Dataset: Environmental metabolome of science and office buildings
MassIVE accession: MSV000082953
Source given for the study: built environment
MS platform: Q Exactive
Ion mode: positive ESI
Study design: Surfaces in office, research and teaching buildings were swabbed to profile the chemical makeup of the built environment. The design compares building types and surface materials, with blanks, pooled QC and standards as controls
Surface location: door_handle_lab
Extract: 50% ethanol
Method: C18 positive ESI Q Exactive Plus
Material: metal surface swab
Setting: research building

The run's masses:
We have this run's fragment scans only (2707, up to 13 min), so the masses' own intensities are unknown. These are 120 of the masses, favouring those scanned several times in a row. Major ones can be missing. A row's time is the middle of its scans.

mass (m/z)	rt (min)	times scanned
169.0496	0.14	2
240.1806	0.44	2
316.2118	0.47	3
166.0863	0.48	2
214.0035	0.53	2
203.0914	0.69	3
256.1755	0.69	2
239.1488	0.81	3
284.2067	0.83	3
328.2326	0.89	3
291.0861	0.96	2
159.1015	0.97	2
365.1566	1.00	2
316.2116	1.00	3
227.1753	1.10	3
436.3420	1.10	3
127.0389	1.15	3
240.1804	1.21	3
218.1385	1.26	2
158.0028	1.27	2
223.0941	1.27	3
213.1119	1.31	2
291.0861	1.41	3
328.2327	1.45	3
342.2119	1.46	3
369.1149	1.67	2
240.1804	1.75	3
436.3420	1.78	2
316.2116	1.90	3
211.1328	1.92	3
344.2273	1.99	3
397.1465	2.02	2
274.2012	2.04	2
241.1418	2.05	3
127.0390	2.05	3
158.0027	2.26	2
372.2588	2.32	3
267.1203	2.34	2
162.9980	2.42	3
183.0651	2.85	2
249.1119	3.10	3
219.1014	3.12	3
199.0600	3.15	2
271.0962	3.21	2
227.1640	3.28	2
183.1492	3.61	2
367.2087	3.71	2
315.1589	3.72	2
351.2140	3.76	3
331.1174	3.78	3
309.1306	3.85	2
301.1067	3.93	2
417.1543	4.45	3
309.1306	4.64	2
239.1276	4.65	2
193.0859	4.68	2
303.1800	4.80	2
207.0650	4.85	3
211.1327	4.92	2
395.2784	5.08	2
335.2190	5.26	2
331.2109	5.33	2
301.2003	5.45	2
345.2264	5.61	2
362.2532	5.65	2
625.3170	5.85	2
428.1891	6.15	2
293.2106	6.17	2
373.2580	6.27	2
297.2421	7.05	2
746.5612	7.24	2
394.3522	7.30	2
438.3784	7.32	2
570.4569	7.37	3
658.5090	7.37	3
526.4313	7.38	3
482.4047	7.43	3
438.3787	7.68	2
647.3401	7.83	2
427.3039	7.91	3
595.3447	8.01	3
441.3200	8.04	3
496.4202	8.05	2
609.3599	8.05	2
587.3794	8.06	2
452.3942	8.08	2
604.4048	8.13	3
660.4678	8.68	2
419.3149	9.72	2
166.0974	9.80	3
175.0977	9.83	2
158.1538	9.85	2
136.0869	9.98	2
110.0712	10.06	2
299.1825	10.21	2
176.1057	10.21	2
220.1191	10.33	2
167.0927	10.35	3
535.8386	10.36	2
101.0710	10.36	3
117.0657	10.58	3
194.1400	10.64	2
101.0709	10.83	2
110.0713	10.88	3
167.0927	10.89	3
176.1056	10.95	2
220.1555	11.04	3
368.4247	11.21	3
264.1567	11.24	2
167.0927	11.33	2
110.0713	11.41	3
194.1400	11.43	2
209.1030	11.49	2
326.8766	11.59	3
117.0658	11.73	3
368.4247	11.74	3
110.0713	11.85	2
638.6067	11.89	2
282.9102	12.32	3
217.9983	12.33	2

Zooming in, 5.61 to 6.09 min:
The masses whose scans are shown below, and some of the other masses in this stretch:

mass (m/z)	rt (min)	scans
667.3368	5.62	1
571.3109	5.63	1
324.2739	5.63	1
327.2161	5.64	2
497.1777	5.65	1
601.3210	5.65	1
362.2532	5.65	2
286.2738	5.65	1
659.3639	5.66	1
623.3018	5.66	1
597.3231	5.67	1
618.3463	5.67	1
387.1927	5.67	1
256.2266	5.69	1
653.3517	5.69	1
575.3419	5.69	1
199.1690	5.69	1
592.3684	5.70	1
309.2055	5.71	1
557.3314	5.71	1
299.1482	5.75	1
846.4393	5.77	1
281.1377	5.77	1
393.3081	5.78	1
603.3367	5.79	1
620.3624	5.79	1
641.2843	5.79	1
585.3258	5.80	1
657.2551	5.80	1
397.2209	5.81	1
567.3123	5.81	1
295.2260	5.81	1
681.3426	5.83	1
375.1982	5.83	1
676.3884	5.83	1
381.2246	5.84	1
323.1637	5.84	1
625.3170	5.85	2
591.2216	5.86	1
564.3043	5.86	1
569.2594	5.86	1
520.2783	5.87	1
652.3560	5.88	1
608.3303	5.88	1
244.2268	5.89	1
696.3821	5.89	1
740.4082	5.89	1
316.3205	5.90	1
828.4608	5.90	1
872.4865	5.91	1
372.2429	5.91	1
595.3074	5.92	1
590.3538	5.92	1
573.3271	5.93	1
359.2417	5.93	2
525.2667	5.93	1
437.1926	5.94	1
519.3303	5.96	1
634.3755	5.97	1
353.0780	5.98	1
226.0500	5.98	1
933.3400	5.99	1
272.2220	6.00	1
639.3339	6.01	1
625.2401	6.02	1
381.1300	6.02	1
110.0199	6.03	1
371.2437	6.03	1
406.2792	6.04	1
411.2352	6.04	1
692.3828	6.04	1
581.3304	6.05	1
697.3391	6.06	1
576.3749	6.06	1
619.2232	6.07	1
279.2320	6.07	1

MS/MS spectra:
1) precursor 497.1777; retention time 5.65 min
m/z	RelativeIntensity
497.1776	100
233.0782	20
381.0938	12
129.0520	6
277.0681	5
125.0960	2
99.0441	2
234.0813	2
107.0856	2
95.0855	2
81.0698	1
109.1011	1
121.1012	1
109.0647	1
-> Ion formula probably C25H30NaO9+. This scan alone may not settle the call.
Assigned peaks: 497.1776 = C25H30NaO9+ precursor; 381.0938 = C19H18NaO7+; 277.0681 = C12H14NaO6+; 233.0782 = C11H14NaO4+; 129.0520 = C4H10NaO3+; 125.0960 = C8H13O+; 121.1012 = C9H13+; 109.1011 = C8H13+; 109.0647 = C7H9O+; 107.0856 = C8H11+; 99.0441 = C5H7O2+; 95.0855 = C7H11+; 81.0698 = C6H9+

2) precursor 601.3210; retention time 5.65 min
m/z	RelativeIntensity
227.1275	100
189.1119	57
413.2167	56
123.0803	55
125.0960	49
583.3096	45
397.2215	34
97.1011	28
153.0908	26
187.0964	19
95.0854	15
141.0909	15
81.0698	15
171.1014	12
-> Likely formula C30H48O12 ([M+H]+, ion C30H49O12+).
Assigned peaks: 583.3096 = C30H47O11+; 413.2167 = C21H33O8+; 397.2215 = C21H33O7+; 227.1275 = C12H19O4+; 189.1119 = C9H17O4+; 187.0964 = C9H15O4+; 171.1014 = C9H15O3+; 153.0908 = C9H13O2+; 141.0909 = C8H13O2+; 125.0960 = C8H13O+; 123.0803 = C8H11O+; 97.1011 = C7H13+; 95.0854 = C7H11+; 81.0698 = C6H9+

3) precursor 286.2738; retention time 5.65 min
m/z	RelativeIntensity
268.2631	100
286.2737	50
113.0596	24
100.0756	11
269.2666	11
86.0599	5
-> Likely formula C17H35NO2 ([M+H]+, ion C17H36NO2+).
Assigned peaks: 286.2737 = C17H36NO2+ precursor; 268.2631 = C17H34NO+; 113.0596 = C6H9O2+; 100.0756 = C5H10NO+; 86.0599 = C4H8NO+

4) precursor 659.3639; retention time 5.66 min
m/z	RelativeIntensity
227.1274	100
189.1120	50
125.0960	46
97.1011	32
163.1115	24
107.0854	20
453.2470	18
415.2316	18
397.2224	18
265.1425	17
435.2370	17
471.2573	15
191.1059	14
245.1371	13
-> Ranked ion formulas (unconfirmed): C33H55O13+, score 0.85; C34H51N4O9+, score 0.08. Top candidate: [M+H]+ of C33H54O13. Assuming C33H55O13+: fragments: 471.2573 C24H39O9+, 453.2470 C24H37O8+, 435.2370 C24H35O7+, 415.2316 C21H35O8+, 397.2224 C21H33O7+, 265.1425 C15H21O4+, 245.1371 C12H21O5+, 227.1274 C12H19O4+, 191.1059 C12H15O2+, 189.1120 C9H17O4+, 163.1115 C11H15O+, 125.0960 C8H13O+, 107.0854 C8H11+, 97.1011 C7H13+. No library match.

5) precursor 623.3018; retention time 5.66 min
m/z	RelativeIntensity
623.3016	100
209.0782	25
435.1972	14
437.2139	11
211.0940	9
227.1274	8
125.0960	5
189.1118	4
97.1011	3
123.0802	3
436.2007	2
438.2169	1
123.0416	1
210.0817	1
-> Elutes with scan 2, and the two masses fit one molecule, C30H48O12, as [M+H]+ there and [M+Na]+ here. The ion is then C30H48NaO12+.
Assigned peaks: 623.3016 = C30H48NaO12+ precursor; 437.2139 = C21H34NaO8+; 435.1972 = C21H32NaO8+; 227.1274 = C12H19O4+; 211.0940 = C9H16NaO4+; 209.0782 = C9H14NaO4+; 189.1118 = C9H17O4+; 125.0960 = C8H13O+; 123.0802 = C8H11O+; 123.0416 = C5H8NaO2+; 97.1011 = C7H13+

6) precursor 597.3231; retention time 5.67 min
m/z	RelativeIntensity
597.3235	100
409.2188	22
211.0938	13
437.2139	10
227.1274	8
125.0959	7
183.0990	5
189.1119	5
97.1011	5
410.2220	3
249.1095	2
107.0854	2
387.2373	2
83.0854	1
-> Ion formula probably C29H50NaO11+.
Assigned peaks: 597.3235 = C29H50NaO11+ precursor; 437.2139 = C21H34NaO8+; 409.2188 = C20H34NaO7+; 387.2373 = C20H35O7+; 249.1095 = C12H18NaO4+; 227.1274 = C12H19O4+; 211.0938 = C9H16NaO4+; 189.1119 = C9H17O4+; 183.0990 = C8H16NaO3+; 125.0959 = C8H13O+; 107.0854 = C8H11+; 97.1011 = C7H13+; 83.0854 = C6H11+

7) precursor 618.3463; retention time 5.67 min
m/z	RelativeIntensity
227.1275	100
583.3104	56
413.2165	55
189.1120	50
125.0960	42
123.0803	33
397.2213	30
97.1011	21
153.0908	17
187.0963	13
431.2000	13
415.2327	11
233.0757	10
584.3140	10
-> Appears at about the same time as scan 2, and together they fit one molecule, C30H48O12, as [M+H]+ there and [M+NH4]+ here. Going by this scan only: Neutral losses: H2O + NH3 to 583.3104. By mass alone: 125.0960 C8H13O+, 123.0803 C8H11O+, 97.1011 C7H13+. Ranked ion formulas (unconfirmed): C30H52NO12+, score 0.21. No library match.

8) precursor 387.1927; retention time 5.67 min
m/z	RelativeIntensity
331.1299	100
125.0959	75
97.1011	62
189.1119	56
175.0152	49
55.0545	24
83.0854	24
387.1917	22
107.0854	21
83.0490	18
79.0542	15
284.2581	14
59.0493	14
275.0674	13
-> Ion formula probably C21H27N2O5+. This scan alone may not settle the call.
Assigned peaks: 387.1917 = C21H27N2O5+ precursor; 189.1119 = C9H17O4+; 125.0959 = C8H13O+; 107.0854 = C8H11+; 97.1011 = C7H13+; 83.0854 = C6H11+; 83.0490 = C5H7O+; 79.0542 = C6H7+; 59.0493 = C3H7O+; 55.0545 = C4H7+

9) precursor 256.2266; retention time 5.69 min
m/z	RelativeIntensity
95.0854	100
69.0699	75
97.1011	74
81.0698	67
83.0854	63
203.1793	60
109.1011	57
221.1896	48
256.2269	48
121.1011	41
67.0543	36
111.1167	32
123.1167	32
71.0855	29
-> Ion formula C15H30NO2+; adduct and structure open.
Assigned peaks: 256.2269 = C15H30NO2+ precursor; 221.1896 = C15H25O+; 203.1793 = C15H23+; 123.1167 = C9H15+; 121.1011 = C9H13+; 111.1167 = C8H15+; 109.1011 = C8H13+; 97.1011 = C7H13+; 95.0854 = C7H11+; 83.0854 = C6H11+; 81.0698 = C6H9+; 71.0855 = C5H11+; 69.0699 = C5H9+; 67.0543 = C5H7+

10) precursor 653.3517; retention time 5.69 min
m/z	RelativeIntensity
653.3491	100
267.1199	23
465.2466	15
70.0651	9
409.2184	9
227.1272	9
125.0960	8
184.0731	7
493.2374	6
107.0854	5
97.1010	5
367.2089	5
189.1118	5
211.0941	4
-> By mass alone: 125.0960 C8H13O+, 107.0854 C8H11+, 97.1010 C7H13+, 70.0651 C4H8N+. Formula: undetermined. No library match.

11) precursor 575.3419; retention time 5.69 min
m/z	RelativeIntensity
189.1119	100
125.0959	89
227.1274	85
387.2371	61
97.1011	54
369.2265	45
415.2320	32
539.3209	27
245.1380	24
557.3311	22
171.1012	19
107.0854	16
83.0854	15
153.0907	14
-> Ion formula probably C29H51O11+.
Assigned peaks: 557.3311 = C29H49O10+; 539.3209 = C29H47O9+; 415.2320 = C21H35O8+; 387.2371 = C20H35O7+; 369.2265 = C20H33O6+; 245.1380 = C12H21O5+; 227.1274 = C12H19O4+; 189.1119 = C9H17O4+; 171.1012 = C9H15O3+; 153.0907 = C9H13O2+; 125.0959 = C8H13O+; 107.0854 = C8H11+; 97.1011 = C7H13+; 83.0854 = C6H11+

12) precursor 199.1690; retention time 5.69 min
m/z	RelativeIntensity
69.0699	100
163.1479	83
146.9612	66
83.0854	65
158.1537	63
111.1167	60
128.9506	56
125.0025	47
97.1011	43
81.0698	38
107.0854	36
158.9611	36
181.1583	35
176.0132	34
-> Ion formula C12H23O2+; adduct and structure open. Possibly formed in the source.
Assigned peaks: 181.1583 = C12H21O+; 163.1479 = C12H19+; 111.1167 = C8H15+; 107.0854 = C8H11+; 97.1011 = C7H13+; 83.0854 = C6H11+; 81.0698 = C6H9+; 69.0699 = C5H9+

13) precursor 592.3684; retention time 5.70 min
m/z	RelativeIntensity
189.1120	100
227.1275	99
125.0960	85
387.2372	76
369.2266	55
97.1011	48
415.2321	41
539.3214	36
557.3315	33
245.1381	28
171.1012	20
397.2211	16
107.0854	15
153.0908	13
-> Likely formula C29H50O11 ([M+NH4]+, ion C29H54NO11+).
Assigned peaks: 557.3315 = C29H49O10+; 539.3214 = C29H47O9+; 415.2321 = C21H35O8+; 387.2372 = C20H35O7+; 369.2266 = C20H33O6+; 245.1381 = C12H21O5+; 227.1275 = C12H19O4+; 189.1120 = C9H17O4+; 171.1012 = C9H15O3+; 153.0908 = C9H13O2+; 125.0960 = C8H13O+; 107.0854 = C8H11+; 97.1011 = C7H13+

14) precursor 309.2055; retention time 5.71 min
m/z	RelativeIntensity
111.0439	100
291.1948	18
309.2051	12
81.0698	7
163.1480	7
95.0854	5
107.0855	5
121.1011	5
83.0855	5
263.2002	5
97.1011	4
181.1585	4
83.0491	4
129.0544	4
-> Ion formula C18H29O4+; adduct and structure open.
Assigned peaks: 309.2051 = C18H29O4+ precursor; 291.1948 = C18H27O3+; 263.2002 = C17H27O2+; 181.1585 = C12H21O+; 163.1480 = C12H19+; 129.0544 = C6H9O3+; 121.1011 = C9H13+; 111.0439 = C6H7O2+; 107.0855 = C8H11+; 97.1011 = C7H13+; 95.0854 = C7H11+; 83.0855 = C6H11+; 83.0491 = C5H7O+; 81.0698 = C6H9+

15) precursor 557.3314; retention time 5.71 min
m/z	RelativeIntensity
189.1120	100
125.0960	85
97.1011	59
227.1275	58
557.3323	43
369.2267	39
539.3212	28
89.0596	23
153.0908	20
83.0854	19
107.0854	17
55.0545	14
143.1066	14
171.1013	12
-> Comes out with scan 13, and the two masses fit one molecule, C29H50O11, as [M+NH4]+ there and [M+H-H2O]+ here. That would make the ion C29H49O10+.
Assigned peaks: 557.3323 = C29H49O10+ precursor; 539.3212 = C29H47O9+; 369.2267 = C20H33O6+; 227.1275 = C12H19O4+; 189.1120 = C9H17O4+; 171.1013 = C9H15O3+; 153.0908 = C9H13O2+; 143.1066 = C8H15O2+; 125.0960 = C8H13O+; 107.0854 = C8H11+; 97.1011 = C7H13+; 89.0596 = C4H9O2+; 83.0854 = C6H11+; 55.0545 = C4H7+

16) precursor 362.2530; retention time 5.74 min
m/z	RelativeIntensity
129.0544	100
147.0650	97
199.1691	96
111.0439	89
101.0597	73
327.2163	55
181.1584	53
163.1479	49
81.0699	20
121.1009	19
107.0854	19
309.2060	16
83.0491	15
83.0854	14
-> Likely formula C18H32O6 ([M+NH4]+, ion C18H36NO6+). Likely class: Fatty Acyls.
Assigned peaks: 327.2163 = C18H31O5+; 309.2060 = C18H29O4+; 199.1691 = C12H23O2+; 181.1584 = C12H21O+; 163.1479 = C12H19+; 147.0650 = C6H11O4+; 129.0544 = C6H9O3+; 121.1009 = C9H13+; 111.0439 = C6H7O2+; 107.0854 = C8H11+; 101.0597 = C5H9O2+; 83.0854 = C6H11+; 83.0491 = C5H7O+; 81.0699 = C6H9+
Ranked candidates for C18H32O6 [M+NH4]+: O=C(O)CCCCCCCCCCCOC(=O)CCCCC(=O)O (in silico) (0.12); something else (0.88)

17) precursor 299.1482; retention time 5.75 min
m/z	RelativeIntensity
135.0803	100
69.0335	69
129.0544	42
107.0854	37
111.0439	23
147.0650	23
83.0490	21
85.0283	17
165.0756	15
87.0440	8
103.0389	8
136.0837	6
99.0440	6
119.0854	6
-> Likely formula C15H22O6 ([M+H]+, ion C15H23O6+).
Assigned peaks: 165.0756 = C6H13O5+; 147.0650 = C6H11O4+; 135.0803 = C9H11O+; 129.0544 = C6H9O3+; 119.0854 = C9H11+; 111.0439 = C6H7O2+; 107.0854 = C8H11+; 103.0389 = C4H7O3+; 99.0440 = C5H7O2+; 87.0440 = C4H7O2+; 85.0283 = C4H5O2+; 83.0490 = C5H7O+; 69.0335 = C4H5O+
Ranked candidates for C15H22O6 [M+H]+: Cc1ccc(C2OCC(O)C(C(O)C(O)CO)O2)cc1C (0.14); Cc1ccc(C2OC(CO)C(O)C(C(O)CO)O2)cc1C (0.11); Cc1ccc(C2OCC(O)C(C(O)C(O)CO)O2)c(C)c1 (0.05); something else (0.70)

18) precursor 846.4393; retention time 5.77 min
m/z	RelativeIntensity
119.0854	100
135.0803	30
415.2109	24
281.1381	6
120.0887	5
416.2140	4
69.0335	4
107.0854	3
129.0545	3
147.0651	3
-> By mass alone: 135.0803 C9H11O+, 119.0854 C9H11+. Formula: undetermined. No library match.

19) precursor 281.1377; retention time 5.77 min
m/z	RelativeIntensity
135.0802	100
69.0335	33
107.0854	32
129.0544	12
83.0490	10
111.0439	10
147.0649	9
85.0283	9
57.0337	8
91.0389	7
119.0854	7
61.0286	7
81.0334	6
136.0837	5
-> Appears at about the same time as scan 17, and together they fit one molecule, C15H22O6, as [M+H]+ there and [M+H-H2O]+ here. The ion is then C15H21O5+.
Assigned peaks: 147.0649 = C6H11O4+; 135.0802 = C9H11O+; 129.0544 = C6H9O3+; 119.0854 = C9H11+; 111.0439 = C6H7O2+; 107.0854 = C8H11+; 91.0389 = C3H7O3+; 85.0283 = C4H5O2+; 83.0490 = C5H7O+; 81.0334 = C5H5O+; 69.0335 = C4H5O+; 61.0286 = C2H5O2+; 57.0337 = C3H5O+
Ranked candidates for C15H22O6 [M+H-H2O]+: Cc1ccc(C2OC(CO)C(O)C(C(O)CO)O2)cc1C (0.27); Cc1ccc(C2OCC(O)C(C(O)C(O)CO)O2)cc1C (0.09); Cc1ccc(C2OCC(O)C(C(O)C(O)CO)O2)c(C)c1 (0.07); something else (0.57)

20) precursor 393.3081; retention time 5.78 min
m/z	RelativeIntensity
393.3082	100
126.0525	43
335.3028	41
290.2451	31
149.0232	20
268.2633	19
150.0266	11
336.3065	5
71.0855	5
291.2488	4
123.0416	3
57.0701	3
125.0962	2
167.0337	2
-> Ion formula probably C21H42N2NaO3+. This ion alone may not settle the call.
Assigned peaks: 393.3082 = C21H42N2NaO3+ precursor; 335.3028 = C19H40N2NaO+; 290.2451 = C17H33NNaO+; 268.2633 = C17H34NO+; 126.0525 = C4H9NNaO2+; 125.0962 = C8H13O+; 123.0416 = C5H8NaO2+; 71.0855 = C5H11+; 57.0701 = C4H9+

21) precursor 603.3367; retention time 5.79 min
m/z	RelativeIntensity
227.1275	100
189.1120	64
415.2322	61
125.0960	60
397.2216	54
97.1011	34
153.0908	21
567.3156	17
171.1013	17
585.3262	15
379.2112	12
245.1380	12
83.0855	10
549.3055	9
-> Ion formula C30H51O12+; adduct and structure open.
Assigned peaks: 585.3262 = C30H49O11+; 567.3156 = C30H47O10+; 549.3055 = C30H45O9+; 415.2322 = C21H35O8+; 397.2216 = C21H33O7+; 379.2112 = C21H31O6+; 245.1380 = C12H21O5+; 227.1275 = C12H19O4+; 189.1120 = C9H17O4+; 171.1013 = C9H15O3+; 153.0908 = C9H13O2+; 125.0960 = C8H13O+; 97.1011 = C7H13+; 83.0855 = C6H11+

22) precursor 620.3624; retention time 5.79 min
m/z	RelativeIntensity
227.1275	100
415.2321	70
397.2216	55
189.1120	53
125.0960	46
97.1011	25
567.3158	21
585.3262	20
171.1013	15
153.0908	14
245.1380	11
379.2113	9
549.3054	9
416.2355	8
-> Ion formula probably C30H54NO12+.
Assigned peaks: 585.3262 = C30H49O11+; 567.3158 = C30H47O10+; 549.3054 = C30H45O9+; 415.2321 = C21H35O8+; 397.2216 = C21H33O7+; 245.1380 = C12H21O5+; 227.1275 = C12H19O4+; 189.1120 = C9H17O4+; 171.1013 = C9H15O3+; 153.0908 = C9H13O2+; 125.0960 = C8H13O+; 97.1011 = C7H13+

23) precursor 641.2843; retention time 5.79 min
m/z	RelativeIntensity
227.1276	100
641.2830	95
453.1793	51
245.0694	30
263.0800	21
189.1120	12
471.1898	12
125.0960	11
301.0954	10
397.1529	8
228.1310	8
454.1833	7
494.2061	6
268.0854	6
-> By mass alone: 125.0960 C8H13O+. Formula: undetermined. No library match.

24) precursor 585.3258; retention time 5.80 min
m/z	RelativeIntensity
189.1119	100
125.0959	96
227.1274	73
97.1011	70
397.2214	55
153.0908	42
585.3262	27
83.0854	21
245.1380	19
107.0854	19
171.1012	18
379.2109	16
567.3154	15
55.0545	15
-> Ion formula probably C30H49O11+.
Assigned peaks: 585.3262 = C30H49O11+ precursor; 567.3154 = C30H47O10+; 397.2214 = C21H33O7+; 379.2109 = C21H31O6+; 245.1380 = C12H21O5+; 227.1274 = C12H19O4+; 189.1119 = C9H17O4+; 171.1012 = C9H15O3+; 153.0908 = C9H13O2+; 125.0959 = C8H13O+; 107.0854 = C8H11+; 97.1011 = C7H13+; 83.0854 = C6H11+; 55.0545 = C4H7+

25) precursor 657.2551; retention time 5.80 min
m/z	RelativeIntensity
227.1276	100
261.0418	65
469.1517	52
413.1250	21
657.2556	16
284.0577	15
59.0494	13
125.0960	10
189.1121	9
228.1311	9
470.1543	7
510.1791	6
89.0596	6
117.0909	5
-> By mass alone: 125.0960 C8H13O+, 117.0909 C6H13O2+, 89.0596 C4H9O2+, 59.0494 C3H7O+. Ranked ion formulas (unconfirmed): C35H37N4O9+, score 0.12. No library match.

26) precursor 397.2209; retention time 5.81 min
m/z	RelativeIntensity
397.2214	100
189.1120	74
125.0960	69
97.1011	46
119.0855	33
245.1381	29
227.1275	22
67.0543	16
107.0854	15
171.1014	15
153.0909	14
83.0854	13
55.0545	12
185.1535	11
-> Ion formula probably C21H33O7+. Possibly formed in the source.
Assigned peaks: 397.2214 = C21H33O7+ precursor; 245.1381 = C12H21O5+; 227.1275 = C12H19O4+; 189.1120 = C9H17O4+; 185.1535 = C11H21O2+; 171.1014 = C9H15O3+; 153.0909 = C9H13O2+; 125.0960 = C8H13O+; 119.0855 = C9H11+; 107.0854 = C8H11+; 97.1011 = C7H13+; 83.0854 = C6H11+; 67.0543 = C5H7+; 55.0545 = C4H7+

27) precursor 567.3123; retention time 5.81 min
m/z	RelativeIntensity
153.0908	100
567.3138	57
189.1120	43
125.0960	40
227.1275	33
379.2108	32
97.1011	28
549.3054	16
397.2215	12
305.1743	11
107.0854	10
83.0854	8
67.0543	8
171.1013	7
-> Ion formula probably C28H48NaO10+. This ion alone may not settle the call.
Assigned peaks: 567.3138 = C28H48NaO10+ precursor; 397.2215 = C21H33O7+; 379.2108 = C21H31O6+; 305.1743 = C18H25O4+; 227.1275 = C12H19O4+; 189.1120 = C9H17O4+; 171.1013 = C9H15O3+; 153.0908 = C9H13O2+; 125.0960 = C8H13O+; 107.0854 = C8H11+; 97.1011 = C7H13+; 83.0854 = C6H11+; 67.0543 = C5H7+

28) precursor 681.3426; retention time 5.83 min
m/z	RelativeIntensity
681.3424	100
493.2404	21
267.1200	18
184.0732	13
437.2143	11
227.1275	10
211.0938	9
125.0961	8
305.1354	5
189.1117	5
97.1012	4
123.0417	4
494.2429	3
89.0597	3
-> By mass alone: 125.0961 C8H13O+, 97.1012 C7H13+, 89.0597 C4H9O2+. Formula: undetermined. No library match.

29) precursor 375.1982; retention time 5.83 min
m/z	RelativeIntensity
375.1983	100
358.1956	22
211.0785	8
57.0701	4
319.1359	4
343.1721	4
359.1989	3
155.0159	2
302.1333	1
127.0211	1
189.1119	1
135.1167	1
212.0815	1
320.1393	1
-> Likely formula C22H30O3S ([M+H]+, ion C22H31O3S+).
Assigned peaks: 375.1983 = C22H31O3S+ precursor; 358.1956 = C22H30O2S+•; 343.1721 = C21H27O2S+; 319.1359 = C18H23O3S+; 211.0785 = C11H15O2S+; 155.0159 = C7H7O2S+; 57.0701 = C4H9+
Ranked candidates for C22H30O3S [M+H]+: Cc1cc(O)c(C(C)(C)C)cc1S(=O)c1cc(C(C)(C)C)c(O)cc1C (0.36); Cc1cc(S(=O)c2cc(C)c(O)c(C(C)(C)C)c2)cc(C(C)(C)C)c1O (0.18); something else (0.46)

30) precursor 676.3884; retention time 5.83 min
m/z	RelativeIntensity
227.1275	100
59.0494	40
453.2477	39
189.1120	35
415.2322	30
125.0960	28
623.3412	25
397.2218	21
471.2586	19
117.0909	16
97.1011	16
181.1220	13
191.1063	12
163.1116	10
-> By mass alone: 163.1116 C11H15O+, 125.0960 C8H13O+, 117.0909 C6H13O2+, 97.1011 C7H13+, 59.0494 C3H7O+. Ranked ion formulas (unconfirmed): C33H58NO13+, score 0.29. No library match.

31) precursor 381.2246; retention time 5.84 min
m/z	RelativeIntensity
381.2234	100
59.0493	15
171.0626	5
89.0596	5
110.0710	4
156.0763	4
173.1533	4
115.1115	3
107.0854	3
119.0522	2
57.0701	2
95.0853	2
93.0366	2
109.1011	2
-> Ion formula probably C19H34NaO6+.
Assigned peaks: 381.2234 = C19H34NaO6+ precursor; 173.1533 = C10H21O2+; 171.0626 = C6H12NaO4+; 115.1115 = C7H15O+; 109.1011 = C8H13+; 107.0854 = C8H11+; 95.0853 = C7H11+; 89.0596 = C4H9O2+; 59.0493 = C3H7O+; 57.0701 = C4H9+

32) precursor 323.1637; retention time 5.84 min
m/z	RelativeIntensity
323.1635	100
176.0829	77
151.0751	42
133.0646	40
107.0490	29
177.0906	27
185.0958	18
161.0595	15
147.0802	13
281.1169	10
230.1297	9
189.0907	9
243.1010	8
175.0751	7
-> Ion formula probably C21H23O3+. This ion alone may not settle the call.
Assigned peaks: 323.1635 = C21H23O3+ precursor; 281.1169 = C18H17O3+; 243.1010 = C15H15O3+; 230.1297 = C15H18O2+•; 189.0907 = C12H13O2+; 185.0958 = C13H13O+; 177.0906 = C11H13O2+; 176.0829 = C11H12O2+•; 175.0751 = C11H11O2+; 161.0595 = C10H9O2+; 151.0751 = C9H11O2+; 147.0802 = C10H11O+; 133.0646 = C9H9O+; 107.0490 = C7H7O+

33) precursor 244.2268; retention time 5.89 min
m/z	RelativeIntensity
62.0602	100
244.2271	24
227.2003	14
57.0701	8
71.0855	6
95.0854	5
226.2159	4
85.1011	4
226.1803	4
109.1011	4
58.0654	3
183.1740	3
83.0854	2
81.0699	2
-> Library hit: N-lauroylethanolamine; C14H29NO2; [M+H]+; CCCCCCCCCCCC(=O)NCCO. The spectrum does not place double bonds or branches.
Assigned peaks: 244.2271 = C14H30NO2+ precursor; 227.2003 = C14H27O2+; 226.2159 = C14H28NO+; 183.1740 = C12H23O+; 109.1011 = C8H13+; 95.0854 = C7H11+; 81.0699 = C6H9+; 71.0855 = C5H11+; 62.0602 = C2H8NO+; 57.0701 = C4H9+

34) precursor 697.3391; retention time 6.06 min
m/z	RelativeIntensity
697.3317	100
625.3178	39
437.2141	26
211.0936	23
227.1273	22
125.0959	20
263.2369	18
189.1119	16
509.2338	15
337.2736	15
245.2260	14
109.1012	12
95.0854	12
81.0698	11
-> By mass alone: 125.0959 C8H13O+, 109.1012 C8H13+, 95.0854 C7H11+, 81.0698 C6H9+. Ranked ion formulas (unconfirmed): C33H54NaO14+, score 0.23. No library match.

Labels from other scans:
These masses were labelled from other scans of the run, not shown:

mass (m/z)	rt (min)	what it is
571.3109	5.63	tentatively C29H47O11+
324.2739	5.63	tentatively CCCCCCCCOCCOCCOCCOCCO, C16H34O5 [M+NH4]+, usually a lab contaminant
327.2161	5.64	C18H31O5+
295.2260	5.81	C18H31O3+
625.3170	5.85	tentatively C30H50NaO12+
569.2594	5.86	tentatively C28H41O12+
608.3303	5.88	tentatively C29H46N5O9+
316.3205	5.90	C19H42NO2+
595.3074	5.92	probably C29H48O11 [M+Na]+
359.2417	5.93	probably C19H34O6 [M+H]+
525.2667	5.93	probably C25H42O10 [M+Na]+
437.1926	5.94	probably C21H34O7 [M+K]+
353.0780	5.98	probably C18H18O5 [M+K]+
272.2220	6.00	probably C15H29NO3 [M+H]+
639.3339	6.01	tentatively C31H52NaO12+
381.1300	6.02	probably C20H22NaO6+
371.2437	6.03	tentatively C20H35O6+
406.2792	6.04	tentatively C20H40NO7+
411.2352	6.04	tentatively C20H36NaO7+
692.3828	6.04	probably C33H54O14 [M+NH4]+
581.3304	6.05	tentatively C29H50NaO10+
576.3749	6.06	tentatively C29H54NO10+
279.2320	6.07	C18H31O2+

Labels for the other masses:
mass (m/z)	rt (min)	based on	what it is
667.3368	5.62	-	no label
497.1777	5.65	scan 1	tentatively C25H30NaO9+
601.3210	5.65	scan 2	probably C30H48O12 [M+H]+
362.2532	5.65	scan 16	probably C18H32O6 [M+NH4]+
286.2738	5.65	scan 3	probably C17H35NO2 [M+H]+
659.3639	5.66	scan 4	no label
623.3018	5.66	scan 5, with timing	probably [M+Na]+ of the molecule that gives 601.3210 (C30H48O12)
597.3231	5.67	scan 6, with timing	probably [M+Na]+ of the molecule that gives 592.3684 (C29H50O11)
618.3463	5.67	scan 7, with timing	probably [M+NH4]+ of the molecule that gives 601.3210 (C30H48O12)
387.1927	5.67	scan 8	tentatively C21H27N2O5+
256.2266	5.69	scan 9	C15H30NO2+
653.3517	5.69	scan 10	no label
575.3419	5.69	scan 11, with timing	probably [M+H]+ of the molecule that gives 592.3684 (C29H50O11)
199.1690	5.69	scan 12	C12H23O2+
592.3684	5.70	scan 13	probably C29H50O11 [M+NH4]+
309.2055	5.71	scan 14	C18H29O4+
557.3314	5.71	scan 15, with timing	probably [M+H-H2O]+ of the molecule that gives 592.3684 (C29H50O11)
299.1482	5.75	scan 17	probably C15H22O6 [M+H]+
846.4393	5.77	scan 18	no label
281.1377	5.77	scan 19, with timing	probably [M+H-H2O]+ of the molecule that gives 299.1482 (C15H22O6)
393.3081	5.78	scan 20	tentatively C21H42N2NaO3+
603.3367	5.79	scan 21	C30H51O12+
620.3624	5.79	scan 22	tentatively C30H54NO12+
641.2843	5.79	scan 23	no label
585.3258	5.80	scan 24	tentatively C30H49O11+
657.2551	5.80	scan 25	no label
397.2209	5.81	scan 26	tentatively C21H33O7+
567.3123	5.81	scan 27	tentatively C28H48NaO10+
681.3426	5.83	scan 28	no label
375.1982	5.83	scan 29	probably C22H30O3S [M+H]+
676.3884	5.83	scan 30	no label
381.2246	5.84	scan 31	tentatively C19H34NaO6+
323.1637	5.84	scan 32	tentatively C21H23O3+
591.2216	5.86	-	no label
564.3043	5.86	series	likely a PEG-type polymer or detergent, one of a series with steps of C2H4O
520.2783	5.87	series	likely a PEG-type polymer or detergent, one of a series with steps of C2H4O
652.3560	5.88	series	likely a PEG-type polymer or detergent, one of a series with steps of C2H4O
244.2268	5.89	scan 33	putatively N-lauroylethanolamine or an isomer, C14H29NO2 [M+H]+
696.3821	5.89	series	likely a PEG-type polymer or detergent, one of a series with steps of C2H4O
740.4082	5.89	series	likely a PEG-type polymer or detergent, one of a series with steps of C2H4O
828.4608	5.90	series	likely a PEG-type polymer or detergent, one of a series with steps of C2H4O
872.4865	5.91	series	likely a PEG-type polymer or detergent, one of a series with steps of C2H4O
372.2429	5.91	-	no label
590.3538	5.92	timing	probably [M+NH4]+ of the molecule that gives 595.3074 (C29H48O11)
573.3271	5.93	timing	probably [M+H]+ of the molecule that gives 595.3074 (C29H48O11)
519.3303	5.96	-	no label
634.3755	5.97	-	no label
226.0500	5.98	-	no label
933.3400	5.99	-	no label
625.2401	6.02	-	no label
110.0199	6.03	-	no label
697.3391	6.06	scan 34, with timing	probably [M+Na]+ of the molecule that gives 692.3828 (C33H54O14)
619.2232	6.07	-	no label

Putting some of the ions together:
- At 5.65 min, 3 masses probably come from one molecule, C30H48O12: 601.3210 [M+H]+, 623.3018 [M+Na]+ and 618.3463 [M+NH4]+.
- At 5.70 min, 4 masses probably come from one molecule, C29H50O11: 592.3684 [M+NH4]+, 575.3419 [M+H]+, 597.3231 [M+Na]+ and 557.3314 [M+H-H2O]+.
- At 5.75 min, 2 masses probably come from one molecule, C15H22O6: 299.1482 [M+H]+ and 281.1377 [M+H-H2O]+.
- At 5.92 min, 3 masses probably come from one molecule, C29H48O11: 595.3074 [M+Na]+, 573.3271 [M+H]+ and 590.3538 [M+NH4]+.
- At 6.04 min, 2 masses probably come from one molecule, C33H54O14: 692.3828 [M+NH4]+ and 697.3391 [M+Na]+.